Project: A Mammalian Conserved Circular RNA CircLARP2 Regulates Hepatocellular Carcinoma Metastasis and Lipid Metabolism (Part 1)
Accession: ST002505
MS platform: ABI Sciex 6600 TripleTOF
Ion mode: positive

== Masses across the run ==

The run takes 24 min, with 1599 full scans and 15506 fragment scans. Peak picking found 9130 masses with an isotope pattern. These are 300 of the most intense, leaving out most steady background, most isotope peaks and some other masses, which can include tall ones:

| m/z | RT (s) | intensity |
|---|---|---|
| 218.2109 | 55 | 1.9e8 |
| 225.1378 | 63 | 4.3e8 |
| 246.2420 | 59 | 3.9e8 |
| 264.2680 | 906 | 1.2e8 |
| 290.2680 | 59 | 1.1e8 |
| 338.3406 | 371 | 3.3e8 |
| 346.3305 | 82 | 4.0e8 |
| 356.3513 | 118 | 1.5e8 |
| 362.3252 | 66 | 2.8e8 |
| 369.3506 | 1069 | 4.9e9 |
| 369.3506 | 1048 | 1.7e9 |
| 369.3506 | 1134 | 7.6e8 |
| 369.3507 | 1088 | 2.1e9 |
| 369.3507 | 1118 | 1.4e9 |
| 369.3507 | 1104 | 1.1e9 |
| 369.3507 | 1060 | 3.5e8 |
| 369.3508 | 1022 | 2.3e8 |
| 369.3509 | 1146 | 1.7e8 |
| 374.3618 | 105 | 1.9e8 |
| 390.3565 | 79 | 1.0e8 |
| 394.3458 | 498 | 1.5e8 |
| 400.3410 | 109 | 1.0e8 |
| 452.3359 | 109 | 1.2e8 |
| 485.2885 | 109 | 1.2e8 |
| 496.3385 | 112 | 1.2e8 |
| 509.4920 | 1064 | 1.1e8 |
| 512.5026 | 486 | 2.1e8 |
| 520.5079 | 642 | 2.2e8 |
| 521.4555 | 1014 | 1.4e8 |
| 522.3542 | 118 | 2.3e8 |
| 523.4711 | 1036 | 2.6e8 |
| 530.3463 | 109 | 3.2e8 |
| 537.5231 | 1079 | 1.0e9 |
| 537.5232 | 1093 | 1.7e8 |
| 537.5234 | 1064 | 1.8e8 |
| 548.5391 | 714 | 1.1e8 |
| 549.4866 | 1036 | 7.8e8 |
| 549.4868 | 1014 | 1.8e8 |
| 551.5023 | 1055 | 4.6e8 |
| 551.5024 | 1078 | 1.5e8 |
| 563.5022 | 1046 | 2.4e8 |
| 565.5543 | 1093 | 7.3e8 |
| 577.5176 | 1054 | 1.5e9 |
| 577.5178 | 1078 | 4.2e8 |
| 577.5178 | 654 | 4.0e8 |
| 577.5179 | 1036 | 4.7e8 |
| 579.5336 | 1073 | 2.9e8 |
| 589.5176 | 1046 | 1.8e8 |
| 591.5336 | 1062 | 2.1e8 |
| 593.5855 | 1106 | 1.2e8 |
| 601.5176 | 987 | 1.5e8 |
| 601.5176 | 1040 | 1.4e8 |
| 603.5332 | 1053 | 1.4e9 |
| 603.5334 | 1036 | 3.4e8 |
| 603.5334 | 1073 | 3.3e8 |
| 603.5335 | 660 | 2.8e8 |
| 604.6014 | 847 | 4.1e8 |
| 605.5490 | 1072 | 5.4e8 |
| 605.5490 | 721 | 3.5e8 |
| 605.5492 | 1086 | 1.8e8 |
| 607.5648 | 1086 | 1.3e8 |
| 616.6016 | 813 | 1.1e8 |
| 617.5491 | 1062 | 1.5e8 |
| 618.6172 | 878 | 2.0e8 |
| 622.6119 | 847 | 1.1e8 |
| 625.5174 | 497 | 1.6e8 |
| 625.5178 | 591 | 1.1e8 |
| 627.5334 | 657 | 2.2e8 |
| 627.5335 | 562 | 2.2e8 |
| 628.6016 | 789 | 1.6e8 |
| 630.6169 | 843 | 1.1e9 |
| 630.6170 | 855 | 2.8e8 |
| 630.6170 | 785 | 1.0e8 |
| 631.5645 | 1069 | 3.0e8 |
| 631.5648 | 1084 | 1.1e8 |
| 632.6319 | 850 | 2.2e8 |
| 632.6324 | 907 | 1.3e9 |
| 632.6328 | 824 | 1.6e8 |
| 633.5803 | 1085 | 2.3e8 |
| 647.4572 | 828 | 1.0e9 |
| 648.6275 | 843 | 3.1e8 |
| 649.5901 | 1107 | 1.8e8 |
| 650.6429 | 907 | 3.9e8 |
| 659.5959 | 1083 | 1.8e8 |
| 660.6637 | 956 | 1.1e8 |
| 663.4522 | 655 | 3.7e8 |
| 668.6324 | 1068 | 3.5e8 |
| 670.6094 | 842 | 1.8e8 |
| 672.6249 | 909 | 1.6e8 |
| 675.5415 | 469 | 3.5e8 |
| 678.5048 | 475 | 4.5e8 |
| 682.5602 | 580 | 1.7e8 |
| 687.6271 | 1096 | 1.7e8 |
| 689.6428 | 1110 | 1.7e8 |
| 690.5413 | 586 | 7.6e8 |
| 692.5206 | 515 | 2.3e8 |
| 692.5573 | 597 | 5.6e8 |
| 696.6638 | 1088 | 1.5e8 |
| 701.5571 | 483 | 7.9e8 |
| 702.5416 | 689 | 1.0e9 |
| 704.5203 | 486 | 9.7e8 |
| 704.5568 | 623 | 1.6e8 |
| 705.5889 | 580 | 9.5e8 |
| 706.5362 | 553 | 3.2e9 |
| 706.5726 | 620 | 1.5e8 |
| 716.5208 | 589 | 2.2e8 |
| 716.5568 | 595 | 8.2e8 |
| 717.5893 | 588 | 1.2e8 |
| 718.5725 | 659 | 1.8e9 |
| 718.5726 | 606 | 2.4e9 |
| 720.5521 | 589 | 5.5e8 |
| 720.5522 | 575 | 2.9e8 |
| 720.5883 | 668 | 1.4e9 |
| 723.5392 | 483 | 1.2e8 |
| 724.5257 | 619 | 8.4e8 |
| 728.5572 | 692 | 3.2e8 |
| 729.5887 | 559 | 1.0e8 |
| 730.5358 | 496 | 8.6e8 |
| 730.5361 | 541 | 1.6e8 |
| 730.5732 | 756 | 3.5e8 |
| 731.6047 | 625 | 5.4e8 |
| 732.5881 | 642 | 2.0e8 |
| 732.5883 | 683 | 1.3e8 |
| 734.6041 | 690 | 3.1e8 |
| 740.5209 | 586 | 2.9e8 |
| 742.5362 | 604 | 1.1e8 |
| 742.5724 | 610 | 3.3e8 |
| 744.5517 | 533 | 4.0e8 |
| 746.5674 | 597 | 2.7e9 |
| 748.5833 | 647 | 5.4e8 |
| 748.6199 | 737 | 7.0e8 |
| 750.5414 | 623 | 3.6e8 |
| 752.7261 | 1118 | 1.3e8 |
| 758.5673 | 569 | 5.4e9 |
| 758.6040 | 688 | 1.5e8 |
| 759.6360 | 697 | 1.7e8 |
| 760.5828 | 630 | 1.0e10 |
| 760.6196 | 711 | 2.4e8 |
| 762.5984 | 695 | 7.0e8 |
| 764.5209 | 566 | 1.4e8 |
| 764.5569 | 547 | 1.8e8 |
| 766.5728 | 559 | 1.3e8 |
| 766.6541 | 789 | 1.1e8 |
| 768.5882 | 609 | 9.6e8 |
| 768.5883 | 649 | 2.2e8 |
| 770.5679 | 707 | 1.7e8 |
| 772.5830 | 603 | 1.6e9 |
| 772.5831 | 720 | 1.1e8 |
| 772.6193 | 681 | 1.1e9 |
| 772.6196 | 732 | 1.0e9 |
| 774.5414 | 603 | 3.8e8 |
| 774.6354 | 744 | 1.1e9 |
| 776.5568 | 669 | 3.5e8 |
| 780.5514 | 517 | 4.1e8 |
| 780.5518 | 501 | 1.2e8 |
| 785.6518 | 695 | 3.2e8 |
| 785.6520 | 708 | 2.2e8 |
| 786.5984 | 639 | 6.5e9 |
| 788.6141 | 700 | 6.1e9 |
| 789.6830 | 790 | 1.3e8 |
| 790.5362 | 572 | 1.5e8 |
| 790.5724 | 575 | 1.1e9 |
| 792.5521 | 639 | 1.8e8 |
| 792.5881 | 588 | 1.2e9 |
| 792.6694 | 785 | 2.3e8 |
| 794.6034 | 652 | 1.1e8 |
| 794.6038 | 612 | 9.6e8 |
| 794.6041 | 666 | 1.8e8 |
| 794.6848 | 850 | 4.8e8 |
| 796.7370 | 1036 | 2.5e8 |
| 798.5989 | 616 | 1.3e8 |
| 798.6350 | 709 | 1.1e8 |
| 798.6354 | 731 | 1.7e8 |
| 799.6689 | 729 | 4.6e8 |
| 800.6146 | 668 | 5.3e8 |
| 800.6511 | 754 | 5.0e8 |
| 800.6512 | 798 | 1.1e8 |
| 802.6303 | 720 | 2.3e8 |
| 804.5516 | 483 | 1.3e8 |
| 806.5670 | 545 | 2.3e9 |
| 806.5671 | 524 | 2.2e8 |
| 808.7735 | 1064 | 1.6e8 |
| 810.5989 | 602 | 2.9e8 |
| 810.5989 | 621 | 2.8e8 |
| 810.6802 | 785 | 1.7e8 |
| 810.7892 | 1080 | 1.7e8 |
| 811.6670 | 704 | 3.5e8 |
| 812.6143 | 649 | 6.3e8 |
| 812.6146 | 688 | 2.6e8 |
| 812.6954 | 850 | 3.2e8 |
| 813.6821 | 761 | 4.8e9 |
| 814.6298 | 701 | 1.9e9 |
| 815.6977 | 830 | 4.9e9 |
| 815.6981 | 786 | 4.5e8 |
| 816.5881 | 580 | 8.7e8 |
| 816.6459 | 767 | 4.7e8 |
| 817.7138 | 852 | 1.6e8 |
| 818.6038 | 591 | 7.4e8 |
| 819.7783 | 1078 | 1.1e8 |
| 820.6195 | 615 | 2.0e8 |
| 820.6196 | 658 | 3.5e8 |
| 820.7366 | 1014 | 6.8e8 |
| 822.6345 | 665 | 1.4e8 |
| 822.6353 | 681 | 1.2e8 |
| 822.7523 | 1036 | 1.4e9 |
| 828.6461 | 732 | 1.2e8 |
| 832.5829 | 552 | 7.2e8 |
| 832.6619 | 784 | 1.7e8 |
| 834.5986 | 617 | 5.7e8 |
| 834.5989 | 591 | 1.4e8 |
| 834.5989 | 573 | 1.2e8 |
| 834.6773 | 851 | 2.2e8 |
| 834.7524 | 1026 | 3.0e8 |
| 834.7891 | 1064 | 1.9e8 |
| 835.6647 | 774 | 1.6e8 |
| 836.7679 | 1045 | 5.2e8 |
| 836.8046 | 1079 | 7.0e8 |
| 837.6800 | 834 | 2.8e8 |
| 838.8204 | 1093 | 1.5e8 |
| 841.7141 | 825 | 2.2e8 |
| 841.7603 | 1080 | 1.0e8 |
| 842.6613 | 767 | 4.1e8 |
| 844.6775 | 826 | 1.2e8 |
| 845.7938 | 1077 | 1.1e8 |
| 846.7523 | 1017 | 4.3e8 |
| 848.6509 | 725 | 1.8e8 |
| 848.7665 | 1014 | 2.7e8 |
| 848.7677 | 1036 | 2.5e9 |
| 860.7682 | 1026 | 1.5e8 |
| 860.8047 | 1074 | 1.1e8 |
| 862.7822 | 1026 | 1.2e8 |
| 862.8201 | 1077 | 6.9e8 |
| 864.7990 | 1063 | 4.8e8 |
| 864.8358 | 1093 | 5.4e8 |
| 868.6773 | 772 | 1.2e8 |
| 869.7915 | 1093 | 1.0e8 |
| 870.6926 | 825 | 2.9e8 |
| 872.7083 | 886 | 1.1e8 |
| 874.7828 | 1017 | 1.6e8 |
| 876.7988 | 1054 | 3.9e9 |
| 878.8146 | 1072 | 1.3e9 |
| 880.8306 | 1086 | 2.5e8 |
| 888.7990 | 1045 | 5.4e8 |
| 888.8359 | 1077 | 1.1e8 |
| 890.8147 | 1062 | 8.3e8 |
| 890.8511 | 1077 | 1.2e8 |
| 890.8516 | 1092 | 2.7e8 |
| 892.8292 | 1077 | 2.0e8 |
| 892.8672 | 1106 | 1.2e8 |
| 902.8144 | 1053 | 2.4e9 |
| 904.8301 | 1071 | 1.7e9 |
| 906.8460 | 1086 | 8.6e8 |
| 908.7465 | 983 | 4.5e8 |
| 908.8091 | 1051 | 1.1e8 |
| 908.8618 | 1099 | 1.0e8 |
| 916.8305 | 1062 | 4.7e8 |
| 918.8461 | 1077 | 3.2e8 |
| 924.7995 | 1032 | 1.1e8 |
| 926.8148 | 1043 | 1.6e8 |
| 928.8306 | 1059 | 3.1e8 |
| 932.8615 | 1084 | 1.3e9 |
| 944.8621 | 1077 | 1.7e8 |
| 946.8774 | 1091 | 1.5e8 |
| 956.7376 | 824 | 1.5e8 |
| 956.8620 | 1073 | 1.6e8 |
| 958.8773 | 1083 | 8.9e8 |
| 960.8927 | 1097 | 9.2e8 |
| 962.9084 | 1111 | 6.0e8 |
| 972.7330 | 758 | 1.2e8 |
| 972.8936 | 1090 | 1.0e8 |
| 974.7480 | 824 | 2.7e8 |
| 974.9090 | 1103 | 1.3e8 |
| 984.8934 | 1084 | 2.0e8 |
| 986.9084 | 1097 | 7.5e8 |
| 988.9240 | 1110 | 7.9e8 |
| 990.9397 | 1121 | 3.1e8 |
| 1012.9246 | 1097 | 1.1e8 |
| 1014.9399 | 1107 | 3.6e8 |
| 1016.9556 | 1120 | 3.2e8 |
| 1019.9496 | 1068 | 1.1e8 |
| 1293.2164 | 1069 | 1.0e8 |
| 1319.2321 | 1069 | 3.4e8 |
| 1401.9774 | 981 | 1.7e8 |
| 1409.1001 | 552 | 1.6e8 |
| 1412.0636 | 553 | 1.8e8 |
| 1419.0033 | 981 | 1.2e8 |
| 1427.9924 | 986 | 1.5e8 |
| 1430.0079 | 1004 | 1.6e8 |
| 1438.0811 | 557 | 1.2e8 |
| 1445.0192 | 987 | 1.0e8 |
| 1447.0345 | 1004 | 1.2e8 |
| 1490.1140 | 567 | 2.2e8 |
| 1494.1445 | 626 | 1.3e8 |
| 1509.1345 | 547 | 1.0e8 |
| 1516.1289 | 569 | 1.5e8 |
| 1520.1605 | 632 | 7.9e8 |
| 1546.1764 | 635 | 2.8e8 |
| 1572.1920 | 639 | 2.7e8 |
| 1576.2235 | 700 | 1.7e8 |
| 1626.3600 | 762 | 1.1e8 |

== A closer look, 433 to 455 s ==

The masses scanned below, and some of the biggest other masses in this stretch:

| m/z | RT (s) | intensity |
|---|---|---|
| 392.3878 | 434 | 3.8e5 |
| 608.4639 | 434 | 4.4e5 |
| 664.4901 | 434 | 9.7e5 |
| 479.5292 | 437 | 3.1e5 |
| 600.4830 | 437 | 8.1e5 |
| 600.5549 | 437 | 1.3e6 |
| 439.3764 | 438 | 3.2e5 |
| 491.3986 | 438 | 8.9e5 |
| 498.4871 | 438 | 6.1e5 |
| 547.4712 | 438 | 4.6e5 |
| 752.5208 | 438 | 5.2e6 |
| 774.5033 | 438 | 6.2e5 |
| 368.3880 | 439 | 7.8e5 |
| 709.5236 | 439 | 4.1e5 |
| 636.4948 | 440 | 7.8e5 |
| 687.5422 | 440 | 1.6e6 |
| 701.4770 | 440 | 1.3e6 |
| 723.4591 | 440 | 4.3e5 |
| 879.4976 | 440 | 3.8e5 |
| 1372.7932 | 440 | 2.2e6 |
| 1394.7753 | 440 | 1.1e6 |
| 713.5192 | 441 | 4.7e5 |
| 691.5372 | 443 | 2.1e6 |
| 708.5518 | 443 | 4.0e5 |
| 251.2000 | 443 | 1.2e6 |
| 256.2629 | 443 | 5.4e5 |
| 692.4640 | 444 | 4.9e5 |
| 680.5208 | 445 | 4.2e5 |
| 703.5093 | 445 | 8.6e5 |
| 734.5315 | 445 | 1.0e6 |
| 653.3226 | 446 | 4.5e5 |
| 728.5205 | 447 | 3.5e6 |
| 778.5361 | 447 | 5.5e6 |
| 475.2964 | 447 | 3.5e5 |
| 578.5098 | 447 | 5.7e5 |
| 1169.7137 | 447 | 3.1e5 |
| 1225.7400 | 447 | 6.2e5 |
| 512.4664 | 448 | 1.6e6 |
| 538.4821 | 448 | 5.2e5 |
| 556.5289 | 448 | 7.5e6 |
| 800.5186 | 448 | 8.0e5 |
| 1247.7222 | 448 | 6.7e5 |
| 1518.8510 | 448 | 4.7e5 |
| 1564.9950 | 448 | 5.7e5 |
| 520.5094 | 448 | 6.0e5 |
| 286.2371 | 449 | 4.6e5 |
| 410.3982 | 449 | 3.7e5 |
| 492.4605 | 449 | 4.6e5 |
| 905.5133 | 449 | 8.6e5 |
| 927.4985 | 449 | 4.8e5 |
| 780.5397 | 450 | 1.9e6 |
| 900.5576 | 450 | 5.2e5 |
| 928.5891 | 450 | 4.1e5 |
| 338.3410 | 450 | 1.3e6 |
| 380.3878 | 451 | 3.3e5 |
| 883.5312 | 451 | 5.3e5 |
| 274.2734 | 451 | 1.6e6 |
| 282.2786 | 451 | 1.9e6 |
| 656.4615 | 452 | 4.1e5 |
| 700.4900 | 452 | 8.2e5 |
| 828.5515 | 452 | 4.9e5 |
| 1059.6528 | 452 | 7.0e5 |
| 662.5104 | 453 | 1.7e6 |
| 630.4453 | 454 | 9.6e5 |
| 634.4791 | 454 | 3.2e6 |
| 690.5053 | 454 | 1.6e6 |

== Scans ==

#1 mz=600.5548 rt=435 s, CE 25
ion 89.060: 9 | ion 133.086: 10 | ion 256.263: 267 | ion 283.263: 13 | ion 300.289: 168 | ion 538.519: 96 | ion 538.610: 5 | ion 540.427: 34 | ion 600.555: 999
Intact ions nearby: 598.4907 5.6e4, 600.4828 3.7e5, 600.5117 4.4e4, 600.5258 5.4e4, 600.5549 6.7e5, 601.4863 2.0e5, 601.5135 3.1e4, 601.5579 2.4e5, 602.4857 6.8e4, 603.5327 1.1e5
Ion formula probably C36H74NO5+.
Annotated peaks: 256.263 = C16H34NO+ | 283.263 = C18H35O2+ | 300.289 = C18H38NO2+ | 538.519 = C34H68NO3+ | 600.555 = C36H74NO5+ (precursor)

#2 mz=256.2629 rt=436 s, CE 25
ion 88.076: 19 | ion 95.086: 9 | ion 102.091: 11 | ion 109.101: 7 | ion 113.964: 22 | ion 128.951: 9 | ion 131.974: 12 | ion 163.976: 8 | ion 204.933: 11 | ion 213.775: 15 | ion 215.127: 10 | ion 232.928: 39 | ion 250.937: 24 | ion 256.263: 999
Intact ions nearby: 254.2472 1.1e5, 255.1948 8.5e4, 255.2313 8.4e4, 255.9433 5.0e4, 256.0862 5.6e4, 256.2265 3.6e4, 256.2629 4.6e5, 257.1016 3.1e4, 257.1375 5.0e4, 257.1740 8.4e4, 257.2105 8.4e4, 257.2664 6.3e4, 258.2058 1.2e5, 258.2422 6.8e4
Ion formula probably C16H34NO+. The call may need more than this one scan.

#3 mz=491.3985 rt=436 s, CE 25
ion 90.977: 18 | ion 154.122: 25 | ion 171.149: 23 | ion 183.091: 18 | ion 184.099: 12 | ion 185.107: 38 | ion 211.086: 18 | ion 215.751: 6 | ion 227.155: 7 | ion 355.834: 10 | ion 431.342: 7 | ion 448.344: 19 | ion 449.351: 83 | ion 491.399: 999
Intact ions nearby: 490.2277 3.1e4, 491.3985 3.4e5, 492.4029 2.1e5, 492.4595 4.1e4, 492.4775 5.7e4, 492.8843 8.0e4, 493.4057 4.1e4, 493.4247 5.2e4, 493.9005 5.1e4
Ion C33H51N2O+, likely [M+H]+ of C33H50N2O; structure open.
Annotated peaks: 154.122 = C9H16NO+ | 171.149 = C9H19N2O+ | 183.091 = C12H11N2+ | 184.099 = C12H12N2+• | 185.107 = C12H13N2+ | 211.086 = C13H11N2O+ | 227.155 = C15H19N2+ | 431.342 = C30H43N2+ | 448.344 = C30H44N2O+• | 449.351 = C30H45N2O+ | 491.399 = C33H51N2O+ (precursor)
Structure candidates for C33H50N2O [M+H]+, most likely first: CCCCCCCCC=CCCCCCCCC(=O)Nc1ccc(N(c2ccccc2)C(C)C)cc1 (in silico): 13% | none of these: 87%

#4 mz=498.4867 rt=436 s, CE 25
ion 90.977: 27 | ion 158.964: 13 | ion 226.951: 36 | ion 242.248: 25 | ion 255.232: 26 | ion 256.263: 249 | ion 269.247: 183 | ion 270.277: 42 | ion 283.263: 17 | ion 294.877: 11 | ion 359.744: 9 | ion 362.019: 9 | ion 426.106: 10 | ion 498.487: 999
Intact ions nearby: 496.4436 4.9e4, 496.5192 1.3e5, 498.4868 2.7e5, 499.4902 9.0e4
Tentative formulas, best first: C31H64NO3+, score 0.72. If right, neutral C31H63NO3, [M+H]+. If C31H64NO3+: fragment formulas: 283.263 C18H35O2+, 269.247 C17H33O2+, 256.263 C16H34NO+, 255.232 C16H31O2+, 242.248 C15H32NO+.

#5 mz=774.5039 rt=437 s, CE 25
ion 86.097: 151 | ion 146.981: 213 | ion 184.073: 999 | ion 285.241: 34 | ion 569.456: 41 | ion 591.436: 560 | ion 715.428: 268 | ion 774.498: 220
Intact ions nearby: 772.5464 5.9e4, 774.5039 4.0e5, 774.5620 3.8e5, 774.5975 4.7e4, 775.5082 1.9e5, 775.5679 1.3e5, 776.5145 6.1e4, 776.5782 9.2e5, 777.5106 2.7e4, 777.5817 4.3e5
The ion is C42H74NNaO8P+. Class: Glycerophospholipids.
Annotated peaks: 86.097 = C5H12N+ | 146.981 = C2H5NaO4P+ | 591.436 = C30H65NaO7P+ | 774.498 = C42H74NNaO8P+ (precursor)

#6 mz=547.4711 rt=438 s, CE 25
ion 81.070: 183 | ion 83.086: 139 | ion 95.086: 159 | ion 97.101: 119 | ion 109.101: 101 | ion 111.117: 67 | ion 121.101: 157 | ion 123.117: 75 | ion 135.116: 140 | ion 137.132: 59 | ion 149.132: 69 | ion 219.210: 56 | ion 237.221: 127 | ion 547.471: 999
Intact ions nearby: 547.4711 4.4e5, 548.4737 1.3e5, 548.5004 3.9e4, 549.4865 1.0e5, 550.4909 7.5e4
Ion formula probably C35H63O4+.
Annotated peaks: 81.070 = C6H9+ | 83.086 = C6H11+ | 95.086 = C7H11+ | 97.101 = C7H13+ | 109.101 = C8H13+ | 111.117 = C8H15+ | 121.101 = C9H13+ | 123.117 = C9H15+ | 135.116 = C10H15+ | 137.132 = C10H17+ | 149.132 = C11H17+ | 219.210 = C16H27+ | 237.221 = C16H29O+ | 547.471 = C35H63O4+ (precursor)

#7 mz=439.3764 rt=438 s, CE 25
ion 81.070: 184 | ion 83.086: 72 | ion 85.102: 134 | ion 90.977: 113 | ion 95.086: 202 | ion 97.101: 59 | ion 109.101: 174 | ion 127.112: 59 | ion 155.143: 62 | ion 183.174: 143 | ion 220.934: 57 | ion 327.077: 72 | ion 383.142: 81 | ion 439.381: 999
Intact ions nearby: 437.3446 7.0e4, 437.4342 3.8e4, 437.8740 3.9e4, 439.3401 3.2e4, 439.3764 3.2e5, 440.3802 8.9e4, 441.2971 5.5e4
Tentative formulas, best first: C27H51O4+, score 0.66. If right, neutral C27H50O4, [M+H]+. If C27H51O4+: peaks explained: 183.174 C12H23O+, 155.143 C10H19O+, 127.112 C8H15O+, 109.101 C8H13+, 97.101 C7H13+, 95.086 C7H11+, 85.102 C6H13+, 83.086 C6H11+, 81.070 C6H9+.

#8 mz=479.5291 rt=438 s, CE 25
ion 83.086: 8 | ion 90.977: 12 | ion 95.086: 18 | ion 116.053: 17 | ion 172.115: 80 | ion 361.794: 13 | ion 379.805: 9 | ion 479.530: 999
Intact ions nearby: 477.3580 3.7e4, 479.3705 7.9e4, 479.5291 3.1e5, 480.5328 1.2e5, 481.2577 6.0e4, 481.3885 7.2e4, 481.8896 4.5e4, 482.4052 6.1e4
Small ions: 95.086 C7H11+, 83.086 C6H11+.

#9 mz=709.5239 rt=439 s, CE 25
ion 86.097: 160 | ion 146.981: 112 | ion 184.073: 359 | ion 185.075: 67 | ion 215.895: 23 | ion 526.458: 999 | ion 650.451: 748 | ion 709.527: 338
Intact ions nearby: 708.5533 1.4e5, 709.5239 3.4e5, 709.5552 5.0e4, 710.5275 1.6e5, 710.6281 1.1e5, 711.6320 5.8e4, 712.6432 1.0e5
Lipid SM 33:2;O2 (C38H75N2O6P, [M+Na]+); chains and positions are not fixed.
Annotated peaks: 86.097 = C5H12N+ | 146.981 = C2H5NaO4P+ | 526.458 = C33H61NNaO2+ | 650.451 = C35H66NNaO6P+ | 709.527 = C38H75N2NaO6P+ (precursor)

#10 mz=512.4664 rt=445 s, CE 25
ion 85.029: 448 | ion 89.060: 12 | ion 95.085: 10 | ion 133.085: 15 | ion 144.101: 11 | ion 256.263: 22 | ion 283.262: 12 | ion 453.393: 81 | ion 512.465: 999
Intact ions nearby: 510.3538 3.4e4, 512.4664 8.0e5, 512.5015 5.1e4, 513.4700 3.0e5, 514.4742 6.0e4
Lipid: CAR 24:0 (C31H61NO4, [M+H]+).
Annotated peaks: 85.029 = C4H5O2+ | 453.393 = C28H53O4+ | 512.465 = C31H62NO4+ (precursor)

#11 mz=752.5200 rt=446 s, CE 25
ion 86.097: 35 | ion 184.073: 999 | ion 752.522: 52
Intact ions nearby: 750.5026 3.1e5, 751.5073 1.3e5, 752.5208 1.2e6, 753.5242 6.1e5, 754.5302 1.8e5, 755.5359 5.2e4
Lipid PC 34:5 (C42H74NO8P, [M+H]+); chains and positions are not fixed.
Annotated peaks: 184.073 = C5H15NO4P+ | 752.522 = C42H75NO8P+ (precursor)

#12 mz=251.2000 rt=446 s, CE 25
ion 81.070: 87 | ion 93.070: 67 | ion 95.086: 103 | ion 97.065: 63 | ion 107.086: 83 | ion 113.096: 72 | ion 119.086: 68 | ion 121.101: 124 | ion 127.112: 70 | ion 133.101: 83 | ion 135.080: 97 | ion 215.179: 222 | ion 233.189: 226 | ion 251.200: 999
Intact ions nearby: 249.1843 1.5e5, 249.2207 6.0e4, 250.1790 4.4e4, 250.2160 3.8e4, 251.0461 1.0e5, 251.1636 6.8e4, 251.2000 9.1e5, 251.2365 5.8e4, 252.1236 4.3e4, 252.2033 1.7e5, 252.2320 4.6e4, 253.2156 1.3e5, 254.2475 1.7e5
The ion is C16H27O2+.
Annotated peaks: 81.070 = C6H9+ | 93.070 = C7H9+ | 95.086 = C7H11+ | 97.065 = C6H9O+ | 107.086 = C8H11+ | 113.096 = C7H13O+ | 119.086 = C9H11+ | 121.101 = C9H13+ | 127.112 = C8H15O+ | 133.101 = C10H13+ | 135.080 = C9H11O+ | 215.179 = C16H23+ | 233.189 = C16H25O+ | 251.200 = C16H27O2+ (precursor)

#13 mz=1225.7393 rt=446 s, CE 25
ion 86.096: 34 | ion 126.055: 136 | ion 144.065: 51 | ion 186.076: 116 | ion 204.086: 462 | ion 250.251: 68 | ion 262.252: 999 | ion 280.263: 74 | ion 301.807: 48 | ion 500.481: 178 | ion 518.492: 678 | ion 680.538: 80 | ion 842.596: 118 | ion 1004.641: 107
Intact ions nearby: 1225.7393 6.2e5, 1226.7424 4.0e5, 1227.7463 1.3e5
Ion C60H109N2O23+, likely [M+H]+ of C60H108N2O23; structure open.
Annotated peaks: 126.055 = C6H8NO2+ | 144.065 = C6H10NO3+ | 186.076 = C8H12NO4+ | 204.086 = C8H14NO5+ | 262.252 = C18H32N+ | 280.263 = C18H34NO+ | 518.492 = C34H64NO2+ | 1004.641 = C51H92N2O17+•

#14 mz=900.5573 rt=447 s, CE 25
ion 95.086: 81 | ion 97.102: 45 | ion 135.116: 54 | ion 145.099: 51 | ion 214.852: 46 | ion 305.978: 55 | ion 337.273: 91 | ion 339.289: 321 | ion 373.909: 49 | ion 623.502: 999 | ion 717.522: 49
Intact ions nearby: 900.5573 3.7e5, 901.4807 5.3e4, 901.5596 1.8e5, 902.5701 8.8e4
Lipid: PI 38:6 (C47H79O13P, [M+NH4]+).
Annotated peaks: 95.086 = C7H11+ | 97.102 = C7H13+ | 337.273 = C21H37O3+ | 339.289 = C21H39O3+ | 717.522 = C43H74O6P+

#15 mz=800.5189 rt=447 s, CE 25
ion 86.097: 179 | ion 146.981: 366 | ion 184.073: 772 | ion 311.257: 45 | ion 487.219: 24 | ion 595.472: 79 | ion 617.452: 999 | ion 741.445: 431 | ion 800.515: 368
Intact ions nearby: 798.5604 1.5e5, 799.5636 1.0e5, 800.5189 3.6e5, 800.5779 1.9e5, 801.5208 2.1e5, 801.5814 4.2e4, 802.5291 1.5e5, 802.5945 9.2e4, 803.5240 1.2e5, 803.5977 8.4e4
Ion C44H76NNaO8P+, likely [M+Na]+ of C44H76NO8P; structure open. Class: Glycerophospholipids.
Annotated peaks: 86.097 = C5H12N+ | 146.981 = C2H5NaO4P+ | 311.257 = C19H35O3+ | 617.452 = C32H67NaO7P+ | 741.445 = C41H67NaO8P+ | 800.515 = C44H76NNaO8P+ (precursor)

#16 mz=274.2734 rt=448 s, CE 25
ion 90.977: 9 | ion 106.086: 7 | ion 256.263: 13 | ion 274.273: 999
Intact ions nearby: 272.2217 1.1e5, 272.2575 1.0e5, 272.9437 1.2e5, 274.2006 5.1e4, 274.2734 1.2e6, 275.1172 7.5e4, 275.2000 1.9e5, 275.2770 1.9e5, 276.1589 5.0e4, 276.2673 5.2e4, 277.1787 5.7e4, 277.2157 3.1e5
The ion is C16H36NO2+.
Annotated peaks: 106.086 = C4H12NO2+ | 256.263 = C16H34NO+ | 274.273 = C16H36NO2+ (precursor)

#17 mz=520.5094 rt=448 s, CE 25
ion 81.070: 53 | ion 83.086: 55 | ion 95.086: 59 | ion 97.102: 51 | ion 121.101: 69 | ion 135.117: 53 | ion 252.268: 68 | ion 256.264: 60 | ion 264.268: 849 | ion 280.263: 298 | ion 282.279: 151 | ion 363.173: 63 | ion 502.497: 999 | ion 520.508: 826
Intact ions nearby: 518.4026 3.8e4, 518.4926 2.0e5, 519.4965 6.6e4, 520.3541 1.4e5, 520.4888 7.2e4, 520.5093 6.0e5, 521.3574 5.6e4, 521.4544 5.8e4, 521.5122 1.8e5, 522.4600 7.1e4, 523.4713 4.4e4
The ion is C34H66NO2+. Class: Sphingolipids.
Annotated peaks: 81.070 = C6H9+ | 83.086 = C6H11+ | 95.086 = C7H11+ | 97.102 = C7H13+ | 121.101 = C9H13+ | 135.117 = C10H15+ | 252.268 = C17H34N+ | 256.264 = C16H34NO+ | 264.268 = C18H34N+ | 280.263 = C18H34NO+ | 282.279 = C18H36NO+ | 502.497 = C34H64NO+ | 520.508 = C34H66NO2+ (precursor)

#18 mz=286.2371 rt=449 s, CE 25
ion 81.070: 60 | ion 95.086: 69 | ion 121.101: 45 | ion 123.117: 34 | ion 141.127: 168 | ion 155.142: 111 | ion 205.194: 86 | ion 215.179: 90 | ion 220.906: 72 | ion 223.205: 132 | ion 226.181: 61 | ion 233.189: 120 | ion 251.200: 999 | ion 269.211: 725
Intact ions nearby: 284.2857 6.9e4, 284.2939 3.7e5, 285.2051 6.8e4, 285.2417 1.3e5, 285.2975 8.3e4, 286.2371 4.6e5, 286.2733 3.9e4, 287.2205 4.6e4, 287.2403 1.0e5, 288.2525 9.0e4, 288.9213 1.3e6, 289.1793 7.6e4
Ion C16H32NO3+, likely [M+NH4]+ of C16H28O3; structure open.
Annotated peaks: 81.070 = C6H9+ | 95.086 = C7H11+ | 121.101 = C9H13+ | 141.127 = C9H17O+ | 155.142 = C10H19O+ | 205.194 = C15H25+ | 215.179 = C16H23+ | 226.181 = C13H24NO2+ | 251.200 = C16H27O2+ | 269.211 = C16H29O3+

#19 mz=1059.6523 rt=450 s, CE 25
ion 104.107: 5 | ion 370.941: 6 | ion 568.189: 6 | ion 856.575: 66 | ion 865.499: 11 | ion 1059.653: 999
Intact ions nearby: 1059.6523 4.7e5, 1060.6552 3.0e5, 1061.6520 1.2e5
Neutral losses: C8H13NO5 to 856.575. Small ions: 104.107 C5H14NO+.

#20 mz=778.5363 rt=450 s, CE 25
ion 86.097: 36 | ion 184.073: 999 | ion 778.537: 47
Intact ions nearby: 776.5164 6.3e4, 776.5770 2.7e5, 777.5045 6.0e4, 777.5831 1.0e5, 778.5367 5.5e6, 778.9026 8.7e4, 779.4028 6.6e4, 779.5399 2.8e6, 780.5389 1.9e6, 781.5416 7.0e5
Ion C44H77NO8P+, likely [M+H]+ of C44H76NO8P; structure open. Class: Glycerophospholipids.
Annotated peaks: 184.073 = C5H15NO4P+ | 778.537 = C44H77NO8P+ (precursor)

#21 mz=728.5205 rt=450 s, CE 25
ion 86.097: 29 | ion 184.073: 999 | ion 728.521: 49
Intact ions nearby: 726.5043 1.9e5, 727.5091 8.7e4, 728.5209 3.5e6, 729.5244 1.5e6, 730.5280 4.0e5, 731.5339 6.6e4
Lipid PC 32:3 (C40H74NO8P, [M+H]+); chains and positions are not fixed.
Annotated peaks: 184.073 = C5H15NO4P+ | 728.521 = C40H75NO8P+ (precursor)

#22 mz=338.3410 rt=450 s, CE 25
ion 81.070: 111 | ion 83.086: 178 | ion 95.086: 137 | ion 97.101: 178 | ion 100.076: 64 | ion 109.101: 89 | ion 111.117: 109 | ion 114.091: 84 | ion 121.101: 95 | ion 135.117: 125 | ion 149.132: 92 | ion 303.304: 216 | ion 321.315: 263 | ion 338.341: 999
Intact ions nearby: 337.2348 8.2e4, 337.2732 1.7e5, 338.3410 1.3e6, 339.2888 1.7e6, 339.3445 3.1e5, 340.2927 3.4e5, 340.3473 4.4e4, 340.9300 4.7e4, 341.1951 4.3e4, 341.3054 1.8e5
Ion C22H44NO+, likely [M+H]+ of C22H43NO; structure open. Class: Fatty Acyls.
Annotated peaks: 81.070 = C6H9+ | 83.086 = C6H11+ | 95.086 = C7H11+ | 97.101 = C7H13+ | 100.076 = C5H10NO+ | 109.101 = C8H13+ | 111.117 = C8H15+ | 114.091 = C6H12NO+ | 121.101 = C9H13+ | 135.117 = C10H15+ | 149.132 = C11H17+ | 303.304 = C22H39+ | 321.315 = C22H41O+ | 338.341 = C22H44NO+ (precursor)

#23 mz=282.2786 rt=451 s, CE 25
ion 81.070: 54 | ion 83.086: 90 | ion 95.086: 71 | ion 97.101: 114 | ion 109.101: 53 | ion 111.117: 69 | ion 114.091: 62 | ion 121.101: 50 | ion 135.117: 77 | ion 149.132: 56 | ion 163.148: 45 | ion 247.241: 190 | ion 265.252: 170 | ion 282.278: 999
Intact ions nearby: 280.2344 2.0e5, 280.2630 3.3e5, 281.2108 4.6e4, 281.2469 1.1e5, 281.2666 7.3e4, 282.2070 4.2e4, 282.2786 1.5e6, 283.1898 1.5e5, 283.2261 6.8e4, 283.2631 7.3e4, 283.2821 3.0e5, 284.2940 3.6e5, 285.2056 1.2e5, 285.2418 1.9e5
The ion is C18H36NO+. Class: Fatty Acyls.
Annotated peaks: 81.070 = C6H9+ | 83.086 = C6H11+ | 95.086 = C7H11+ | 97.101 = C7H13+ | 109.101 = C8H13+ | 111.117 = C8H15+ | 114.091 = C6H12NO+ | 121.101 = C9H13+ | 135.117 = C10H15+ | 149.132 = C11H17+ | 247.241 = C18H31+ | 265.252 = C18H33O+ | 282.278 = C18H36NO+ (precursor)

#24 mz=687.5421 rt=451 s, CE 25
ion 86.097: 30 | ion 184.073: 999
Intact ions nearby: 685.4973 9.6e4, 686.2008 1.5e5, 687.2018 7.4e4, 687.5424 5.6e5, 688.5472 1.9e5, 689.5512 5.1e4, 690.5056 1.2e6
This mass peaks at the same time as that of scan 9, and the two masses fit one molecule, C38H75N2O6P, as [M+Na]+ there and [M+H]+ here. Lipid: SM 33:2;O2 (C38H75N2O6P, [M+H]+).
Annotated peaks: 184.073 = C5H15NO4P+

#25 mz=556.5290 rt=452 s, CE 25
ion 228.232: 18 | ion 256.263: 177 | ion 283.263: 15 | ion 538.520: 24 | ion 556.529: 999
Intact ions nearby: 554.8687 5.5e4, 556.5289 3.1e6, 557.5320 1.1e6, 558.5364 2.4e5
The ion is C34H70NO4+.
Annotated peaks: 228.232 = C14H30NO+ | 256.263 = C16H34NO+ | 283.263 = C18H35O2+ | 538.520 = C34H68NO3+ | 556.529 = C34H70NO4+ (precursor)

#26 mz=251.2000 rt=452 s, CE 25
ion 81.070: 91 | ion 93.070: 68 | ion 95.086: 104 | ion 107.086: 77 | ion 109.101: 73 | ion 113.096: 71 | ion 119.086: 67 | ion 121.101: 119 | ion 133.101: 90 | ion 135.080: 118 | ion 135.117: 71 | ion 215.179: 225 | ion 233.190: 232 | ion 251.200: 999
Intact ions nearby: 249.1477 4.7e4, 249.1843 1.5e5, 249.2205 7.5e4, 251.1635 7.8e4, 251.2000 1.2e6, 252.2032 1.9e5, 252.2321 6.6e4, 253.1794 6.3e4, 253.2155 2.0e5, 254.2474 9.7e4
The ion is C16H27O2+.
Annotated peaks: 81.070 = C6H9+ | 93.070 = C7H9+ | 95.086 = C7H11+ | 107.086 = C8H11+ | 109.101 = C8H13+ | 113.096 = C7H13O+ | 119.086 = C9H11+ | 121.101 = C9H13+ | 133.101 = C10H13+ | 135.080 = C9H11O+ | 135.117 = C10H15+ | 215.179 = C16H23+ | 233.190 = C16H25O+ | 251.200 = C16H27O2+ (precursor)

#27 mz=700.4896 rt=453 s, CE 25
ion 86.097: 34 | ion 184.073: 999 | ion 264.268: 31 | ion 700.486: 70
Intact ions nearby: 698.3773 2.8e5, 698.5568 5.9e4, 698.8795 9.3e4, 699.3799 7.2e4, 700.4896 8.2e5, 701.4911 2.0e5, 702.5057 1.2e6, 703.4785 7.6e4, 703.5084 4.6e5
[M+H]+ of PC 30:3, C38H70NO8P (rule-based lipid annotation).
Annotated peaks: 184.073 = C5H15NO4P+ | 700.486 = C38H71NO8P+ (precursor)

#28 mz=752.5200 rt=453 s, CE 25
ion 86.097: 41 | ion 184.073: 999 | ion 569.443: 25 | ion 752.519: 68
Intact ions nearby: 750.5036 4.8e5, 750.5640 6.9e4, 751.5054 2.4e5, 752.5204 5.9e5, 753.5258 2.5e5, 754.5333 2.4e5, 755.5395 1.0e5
[M+H]+ of PC 34:5, C42H74NO8P (rule-based lipid annotation).
Annotated peaks: 86.097 = C5H12N+ | 184.073 = C5H15NO4P+ | 752.519 = C42H75NO8P+ (precursor)

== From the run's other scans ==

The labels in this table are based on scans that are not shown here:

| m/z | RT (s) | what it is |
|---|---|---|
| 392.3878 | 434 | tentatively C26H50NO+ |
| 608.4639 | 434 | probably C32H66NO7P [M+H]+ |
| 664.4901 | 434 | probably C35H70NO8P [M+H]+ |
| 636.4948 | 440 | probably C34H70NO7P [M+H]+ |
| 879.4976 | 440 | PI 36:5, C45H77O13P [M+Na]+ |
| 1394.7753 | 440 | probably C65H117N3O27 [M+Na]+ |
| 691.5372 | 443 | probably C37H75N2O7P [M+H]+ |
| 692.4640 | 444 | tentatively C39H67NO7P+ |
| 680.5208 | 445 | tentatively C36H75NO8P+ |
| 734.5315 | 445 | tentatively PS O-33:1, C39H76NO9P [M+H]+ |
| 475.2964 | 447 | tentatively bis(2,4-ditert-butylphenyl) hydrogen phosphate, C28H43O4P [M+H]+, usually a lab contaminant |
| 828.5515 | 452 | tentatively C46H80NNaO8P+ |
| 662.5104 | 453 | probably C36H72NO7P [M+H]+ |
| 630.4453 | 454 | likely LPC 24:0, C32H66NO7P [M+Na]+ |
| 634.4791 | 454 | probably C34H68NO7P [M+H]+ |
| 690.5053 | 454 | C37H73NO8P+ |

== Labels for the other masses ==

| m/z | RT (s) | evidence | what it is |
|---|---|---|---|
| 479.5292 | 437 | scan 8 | not assigned |
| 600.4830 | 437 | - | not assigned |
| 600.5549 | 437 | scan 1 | tentatively C36H74NO5+ |
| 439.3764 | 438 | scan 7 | not assigned |
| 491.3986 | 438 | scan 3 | probably C33H50N2O [M+H]+ |
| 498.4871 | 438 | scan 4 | not assigned |
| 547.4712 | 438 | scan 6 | tentatively C35H63O4+ |
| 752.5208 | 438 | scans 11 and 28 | PC 34:5, C42H74NO8P [M+H]+ |
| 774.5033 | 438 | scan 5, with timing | probably [M+Na]+ of the molecule that gives 752.5208 (PC 34:5) |
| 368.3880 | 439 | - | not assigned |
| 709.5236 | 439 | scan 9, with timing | probably [M+Na]+ of the molecule that gives 687.5422 (SM 33:2;O2) |
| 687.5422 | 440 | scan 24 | SM 33:2;O2, C38H75N2O6P [M+H]+ |
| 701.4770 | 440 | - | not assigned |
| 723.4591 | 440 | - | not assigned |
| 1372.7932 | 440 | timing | probably [M+H]+ of the molecule that gives 1394.7753 (C65H117N3O27) |
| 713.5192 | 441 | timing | probably [M+Na]+ of the molecule that gives 691.5372 (C37H75N2O7P) |
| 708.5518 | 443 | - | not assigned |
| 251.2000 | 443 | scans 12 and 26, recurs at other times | C16H27O2+ (perhaps background, or a peak's tail) |
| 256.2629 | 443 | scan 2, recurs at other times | tentatively C16H34NO+ (perhaps background, or a peak's tail) |
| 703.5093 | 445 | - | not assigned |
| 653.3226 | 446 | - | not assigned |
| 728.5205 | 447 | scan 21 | PC 32:3, C40H74NO8P [M+H]+ |
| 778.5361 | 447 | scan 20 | probably C44H76NO8P [M+H]+ |
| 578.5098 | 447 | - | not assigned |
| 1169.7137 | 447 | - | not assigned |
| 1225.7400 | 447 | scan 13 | probably C60H108N2O23 [M+H]+ |
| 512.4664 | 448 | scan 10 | CAR 24:0, C31H61NO4 [M+H]+ |
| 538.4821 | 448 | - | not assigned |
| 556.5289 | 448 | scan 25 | C34H70NO4+ |
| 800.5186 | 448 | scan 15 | probably C44H76NO8P [M+Na]+ |
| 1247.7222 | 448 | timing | probably [M+Na]+ of the molecule that gives 1225.7400 (C60H108N2O23) |
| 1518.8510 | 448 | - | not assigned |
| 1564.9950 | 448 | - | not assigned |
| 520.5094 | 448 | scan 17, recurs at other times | C34H66NO2+ (perhaps background, or a peak's tail) |
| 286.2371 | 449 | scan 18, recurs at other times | probably C16H28O3 [M+NH4]+ (perhaps background, or a peak's tail) |
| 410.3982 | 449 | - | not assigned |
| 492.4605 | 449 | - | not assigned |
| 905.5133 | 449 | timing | probably [M+Na]+ of the molecule that gives 900.5576 (PI 38:6) |
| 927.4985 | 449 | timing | probably [M+2Na-H]+ of the molecule that gives 900.5576 (PI 38:6) |
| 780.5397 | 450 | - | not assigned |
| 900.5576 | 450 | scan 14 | PI 38:6, C47H79O13P [M+NH4]+ |
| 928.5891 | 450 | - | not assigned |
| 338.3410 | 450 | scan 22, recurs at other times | probably C22H43NO [M+H]+ (perhaps background, or a peak's tail) |
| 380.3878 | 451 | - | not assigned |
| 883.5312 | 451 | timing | probably [M+H]+ of the molecule that gives 900.5576 (PI 38:6) |
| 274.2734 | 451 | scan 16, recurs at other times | C16H36NO2+ (perhaps background, or a peak's tail) |
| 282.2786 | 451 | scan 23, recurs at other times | C18H36NO+ (perhaps background, or a peak's tail) |
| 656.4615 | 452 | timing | probably [M+Na]+ of the molecule that gives 634.4791 (C34H68NO7P) |
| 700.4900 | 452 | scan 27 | PC 30:3, C38H70NO8P [M+H]+ |
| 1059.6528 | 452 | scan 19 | not assigned |

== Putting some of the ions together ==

- At 438 s, 2 masses probably come from one molecule, PC 34:5 (C42H74NO8P): 752.5208 [M+H]+ and 774.5033 [M+Na]+.
- At 440 s, 2 masses probably come from one molecule, SM 33:2;O2 (C38H75N2O6P): 687.5422 [M+H]+ and 709.5236 [M+Na]+.
- At 440 s, 2 masses probably come from one molecule, C65H117N3O27: 1394.7753 [M+Na]+ and 1372.7932 [M+H]+.
- At 443 s, 2 masses probably come from one molecule, C37H75N2O7P: 691.5372 [M+H]+ and 713.5192 [M+Na]+.
- At 447 s, 2 masses probably come from one molecule, C60H108N2O23: 1225.7400 [M+H]+ and 1247.7222 [M+Na]+.
- At 450 s, 4 masses probably come from one molecule, PI 38:6 (C47H79O13P): 900.5576 [M+NH4]+, 883.5312 [M+H]+, 905.5133 [M+Na]+ and 927.4985 [M+2Na-H]+.
- At 454 s, 2 masses probably come from one molecule, C34H68NO7P: 634.4791 [M+H]+ and 656.4615 [M+Na]+.